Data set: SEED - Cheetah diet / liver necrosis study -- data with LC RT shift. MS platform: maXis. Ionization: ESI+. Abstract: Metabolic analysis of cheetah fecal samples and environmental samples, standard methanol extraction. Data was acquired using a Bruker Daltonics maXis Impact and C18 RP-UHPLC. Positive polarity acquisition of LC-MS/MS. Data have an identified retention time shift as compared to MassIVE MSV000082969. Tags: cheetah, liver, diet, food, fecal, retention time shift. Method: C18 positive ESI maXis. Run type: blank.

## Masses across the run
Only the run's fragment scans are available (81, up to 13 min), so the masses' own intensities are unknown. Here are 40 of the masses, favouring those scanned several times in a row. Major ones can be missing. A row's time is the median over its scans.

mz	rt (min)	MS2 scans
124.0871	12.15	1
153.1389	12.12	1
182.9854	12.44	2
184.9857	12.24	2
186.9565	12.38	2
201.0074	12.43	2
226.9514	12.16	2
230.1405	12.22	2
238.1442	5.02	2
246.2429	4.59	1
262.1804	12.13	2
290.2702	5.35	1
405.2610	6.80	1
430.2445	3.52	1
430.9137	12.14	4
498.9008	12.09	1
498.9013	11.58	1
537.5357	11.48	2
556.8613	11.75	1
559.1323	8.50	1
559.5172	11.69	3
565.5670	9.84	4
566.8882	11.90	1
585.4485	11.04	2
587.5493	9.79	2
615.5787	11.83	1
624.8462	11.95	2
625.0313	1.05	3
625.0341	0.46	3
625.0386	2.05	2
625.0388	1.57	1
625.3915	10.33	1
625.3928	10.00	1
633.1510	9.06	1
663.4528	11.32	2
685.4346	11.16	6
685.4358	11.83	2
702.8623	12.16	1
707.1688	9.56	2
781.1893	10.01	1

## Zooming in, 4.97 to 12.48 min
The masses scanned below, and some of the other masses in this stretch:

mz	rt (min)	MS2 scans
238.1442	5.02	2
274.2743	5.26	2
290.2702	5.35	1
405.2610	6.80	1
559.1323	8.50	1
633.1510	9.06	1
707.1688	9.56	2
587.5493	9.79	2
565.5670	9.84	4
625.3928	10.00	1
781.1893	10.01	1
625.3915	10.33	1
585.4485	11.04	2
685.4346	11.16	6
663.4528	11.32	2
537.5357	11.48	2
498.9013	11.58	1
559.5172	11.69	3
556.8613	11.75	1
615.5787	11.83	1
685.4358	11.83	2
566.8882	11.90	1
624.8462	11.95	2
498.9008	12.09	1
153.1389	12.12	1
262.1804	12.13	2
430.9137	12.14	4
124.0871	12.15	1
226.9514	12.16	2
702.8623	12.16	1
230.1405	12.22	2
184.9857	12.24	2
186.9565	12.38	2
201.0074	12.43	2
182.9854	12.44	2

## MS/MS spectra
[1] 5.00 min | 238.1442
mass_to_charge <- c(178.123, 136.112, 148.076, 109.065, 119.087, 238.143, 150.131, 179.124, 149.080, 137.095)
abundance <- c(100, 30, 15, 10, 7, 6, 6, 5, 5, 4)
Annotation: Neutral losses: C2H4O2 to 178.123. Peaks explained: 178.123 C11H16NO+, 136.112 C9H14N+. C13H20NO3+; most likely C13H19NO3 as [M+H]+. No structure assigned. Confidence 0.86.

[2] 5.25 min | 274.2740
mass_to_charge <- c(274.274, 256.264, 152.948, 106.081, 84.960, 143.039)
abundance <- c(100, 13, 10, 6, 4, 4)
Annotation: Neutral losses: H2O to 256.264. Composition C16H36NO2+; not identified further.

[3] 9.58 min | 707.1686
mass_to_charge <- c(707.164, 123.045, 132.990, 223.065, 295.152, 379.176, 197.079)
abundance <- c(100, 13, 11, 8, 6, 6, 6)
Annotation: Reads as siloxane background ion. This scan alone may not settle the call. Confidence 0.93.

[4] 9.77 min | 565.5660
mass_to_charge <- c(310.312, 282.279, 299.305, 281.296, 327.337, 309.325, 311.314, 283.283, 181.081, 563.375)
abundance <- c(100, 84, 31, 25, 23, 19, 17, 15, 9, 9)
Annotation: Best ion formula, uncertain: C36H73N2O2+. The call may need more than this one scan. Confidence 0.83.
Ranked candidates for C36H72N2O2 [M+H]+:
N-[2-(hexadecanoylamino)ethyl]octadecanamide, CCCCCCCCCCCCCCCCCC(=O)NCCNC(=O)CCCCCCCCCCCCCCC (11%)
CCCCCCCCCCCCCCCC(=O)NCCN(CC)C(=O)CCCCCCCCCCCCCCC (in silico) (5%)
none of these (84%)

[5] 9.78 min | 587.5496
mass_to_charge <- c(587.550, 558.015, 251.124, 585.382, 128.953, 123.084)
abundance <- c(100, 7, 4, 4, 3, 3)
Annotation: Composition C36H72N2NaO2+; not identified further. This ion alone may not settle the call.

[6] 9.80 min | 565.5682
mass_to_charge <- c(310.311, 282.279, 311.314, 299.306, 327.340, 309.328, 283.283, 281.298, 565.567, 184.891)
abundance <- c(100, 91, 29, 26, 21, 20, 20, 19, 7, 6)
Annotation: Best ion formula, uncertain: C36H73N2O2+. The call may need more than this one scan. Confidence 0.74.
Ranked candidates for C36H72N2O2 [M+H]+:
N-[2-(hexadecanoylamino)ethyl]octadecanamide, CCCCCCCCCCCCCCCCCC(=O)NCCNC(=O)CCCCCCCCCCCCCCC (10%)
CCCCCCCCCCCCCCCC(=O)NCCN(CC)C(=O)CCCCCCCCCCCCCCC (in silico) (4%)
none of these (86%)

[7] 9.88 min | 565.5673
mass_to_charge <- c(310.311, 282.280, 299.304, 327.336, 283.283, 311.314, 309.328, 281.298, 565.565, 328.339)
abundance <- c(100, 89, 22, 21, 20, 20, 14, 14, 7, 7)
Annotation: Best ion formula, uncertain: C36H73N2O2+. The call may need more than this one scan. Confidence 0.83.
Ranked candidates for C36H72N2O2 [M+H]+:
N-[2-(hexadecanoylamino)ethyl]octadecanamide, CCCCCCCCCCCCCCCCCC(=O)NCCNC(=O)CCCCCCCCCCCCCCC (11%)
CCCCCCCCCCCCCCCC(=O)NCCN(CC)C(=O)CCCCCCCCCCCCCCC (in silico) (5%)
none of these (84%)

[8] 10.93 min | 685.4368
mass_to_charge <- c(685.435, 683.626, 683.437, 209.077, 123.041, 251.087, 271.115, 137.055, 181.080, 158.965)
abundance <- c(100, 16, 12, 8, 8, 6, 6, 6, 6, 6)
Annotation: Best ion formula, uncertain: C42H63NaO4P+. This ion alone may not settle the call.

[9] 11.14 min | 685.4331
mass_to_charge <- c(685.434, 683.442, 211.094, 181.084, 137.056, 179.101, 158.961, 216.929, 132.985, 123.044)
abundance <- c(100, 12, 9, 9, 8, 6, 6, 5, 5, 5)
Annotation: Best ion formula, uncertain: C42H63NaO4P+. This ion alone may not settle the call.

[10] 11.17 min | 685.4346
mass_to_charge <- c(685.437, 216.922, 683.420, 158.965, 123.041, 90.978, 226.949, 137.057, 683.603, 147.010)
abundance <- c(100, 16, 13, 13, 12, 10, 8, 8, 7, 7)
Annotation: Composition C42H63NaO4P+; not identified further. This ion alone may not settle the call.

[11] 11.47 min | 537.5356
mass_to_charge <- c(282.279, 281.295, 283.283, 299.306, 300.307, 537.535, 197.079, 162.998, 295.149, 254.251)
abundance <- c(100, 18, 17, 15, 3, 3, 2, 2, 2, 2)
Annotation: [M+H]+ of C34H68N2O2; a weak lead is N-[2-(hexadecanoylamino)ethyl]hexadecanamide, CCCCCCCCCCCCCCCC(=O)NCCNC(=O)CCCCCCCCCCCCCCC or something close to it. Confidence 0.67. Likely class: Fatty Acyls.

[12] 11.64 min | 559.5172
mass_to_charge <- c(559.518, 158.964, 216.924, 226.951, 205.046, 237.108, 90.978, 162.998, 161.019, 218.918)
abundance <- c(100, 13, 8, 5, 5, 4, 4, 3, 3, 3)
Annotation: Reads as inorganic or metal-containing ion. This scan alone may not settle the call. Confidence 0.78.

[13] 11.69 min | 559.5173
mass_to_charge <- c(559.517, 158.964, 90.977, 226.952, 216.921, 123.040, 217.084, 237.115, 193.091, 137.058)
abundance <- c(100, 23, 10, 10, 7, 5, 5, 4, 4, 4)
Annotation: Reads as inorganic or metal-containing ion. Confidence 0.80.

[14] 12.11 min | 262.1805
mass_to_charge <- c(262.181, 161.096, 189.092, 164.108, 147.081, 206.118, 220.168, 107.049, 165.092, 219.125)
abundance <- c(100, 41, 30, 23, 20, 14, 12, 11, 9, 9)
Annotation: Neutral losses: C4H8 to 206.118. Composition C16H24NO2+; not identified further. This scan alone may not settle the call.

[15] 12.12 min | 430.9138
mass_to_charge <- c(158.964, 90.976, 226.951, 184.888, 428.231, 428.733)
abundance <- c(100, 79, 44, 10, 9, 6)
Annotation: Reads as salt cluster ion. Confidence 0.84.

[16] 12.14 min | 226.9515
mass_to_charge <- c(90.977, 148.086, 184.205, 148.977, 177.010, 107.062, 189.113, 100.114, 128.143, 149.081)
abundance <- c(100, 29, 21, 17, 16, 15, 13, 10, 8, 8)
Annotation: Reads as salt cluster ion. This scan alone may not settle the call. Confidence 0.78.

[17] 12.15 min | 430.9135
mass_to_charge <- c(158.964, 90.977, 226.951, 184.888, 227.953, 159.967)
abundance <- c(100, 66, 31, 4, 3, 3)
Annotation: Reads as salt cluster ion. Confidence 0.84.

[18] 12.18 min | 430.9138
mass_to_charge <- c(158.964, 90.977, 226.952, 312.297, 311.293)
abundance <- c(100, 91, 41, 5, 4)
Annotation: Reads as salt cluster ion. Confidence 0.84.

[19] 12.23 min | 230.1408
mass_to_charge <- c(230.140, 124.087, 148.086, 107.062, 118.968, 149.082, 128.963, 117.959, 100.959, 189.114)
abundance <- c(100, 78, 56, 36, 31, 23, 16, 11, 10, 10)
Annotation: Best ion formula, uncertain: C12H16N5+. This scan alone may not settle the call. Confidence 0.79.

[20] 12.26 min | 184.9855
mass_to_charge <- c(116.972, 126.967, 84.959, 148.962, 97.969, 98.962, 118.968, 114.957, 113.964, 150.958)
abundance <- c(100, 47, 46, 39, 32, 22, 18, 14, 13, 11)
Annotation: Reads as inorganic or metal-containing ion. Confidence 0.80.

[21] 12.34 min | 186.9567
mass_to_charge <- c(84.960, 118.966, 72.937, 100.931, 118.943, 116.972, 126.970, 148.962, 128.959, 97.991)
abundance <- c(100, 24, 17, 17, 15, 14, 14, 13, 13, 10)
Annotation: Reads as inorganic or metal-containing ion. Confidence 0.80.

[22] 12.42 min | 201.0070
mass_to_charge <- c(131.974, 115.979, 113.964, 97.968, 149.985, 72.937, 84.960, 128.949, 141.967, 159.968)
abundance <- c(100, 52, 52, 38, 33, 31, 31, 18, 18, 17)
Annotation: Reads as inorganic or metal-containing ion. Confidence 0.80.

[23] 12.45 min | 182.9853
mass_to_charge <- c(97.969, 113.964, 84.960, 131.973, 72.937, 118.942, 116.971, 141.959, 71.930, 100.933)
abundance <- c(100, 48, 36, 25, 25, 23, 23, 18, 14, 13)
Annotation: Reads as inorganic or metal-containing ion. Confidence 0.80.

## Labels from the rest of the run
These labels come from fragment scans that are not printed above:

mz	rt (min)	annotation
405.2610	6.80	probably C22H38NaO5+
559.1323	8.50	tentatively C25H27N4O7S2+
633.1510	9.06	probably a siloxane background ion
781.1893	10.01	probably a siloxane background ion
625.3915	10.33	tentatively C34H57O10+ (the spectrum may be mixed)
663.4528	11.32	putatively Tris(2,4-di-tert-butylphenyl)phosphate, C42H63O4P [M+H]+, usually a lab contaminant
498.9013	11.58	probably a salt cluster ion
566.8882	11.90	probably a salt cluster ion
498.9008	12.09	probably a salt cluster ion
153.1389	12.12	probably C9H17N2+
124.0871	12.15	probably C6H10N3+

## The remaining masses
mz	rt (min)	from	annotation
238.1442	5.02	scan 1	probably C13H19NO3 [M+H]+
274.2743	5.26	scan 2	probably C16H36NO2+
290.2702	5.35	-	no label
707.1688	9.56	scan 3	probably a siloxane background ion
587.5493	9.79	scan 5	probably C36H72N2NaO2+
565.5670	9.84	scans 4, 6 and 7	tentatively C36H73N2O2+
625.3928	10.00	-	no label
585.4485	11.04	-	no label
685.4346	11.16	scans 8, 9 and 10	tentatively C42H63NaO4P+
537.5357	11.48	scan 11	tentatively N-[2-(hexadecanoylamino)ethyl]hexadecanamide or an isomer, C34H68N2O2 [M+H]+, usually a lab contaminant
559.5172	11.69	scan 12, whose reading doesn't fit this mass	no label
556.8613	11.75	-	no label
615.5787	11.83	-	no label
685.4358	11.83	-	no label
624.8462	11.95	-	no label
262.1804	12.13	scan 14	probably C16H24NO2+
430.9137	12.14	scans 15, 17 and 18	probably a salt cluster ion
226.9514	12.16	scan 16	probably a salt cluster ion
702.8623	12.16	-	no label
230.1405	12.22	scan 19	tentatively C12H16N5+
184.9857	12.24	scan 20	probably an inorganic or metal-containing ion
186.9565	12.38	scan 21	probably an inorganic or metal-containing ion
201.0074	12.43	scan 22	probably an inorganic or metal-containing ion
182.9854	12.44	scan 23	probably an inorganic or metal-containing ion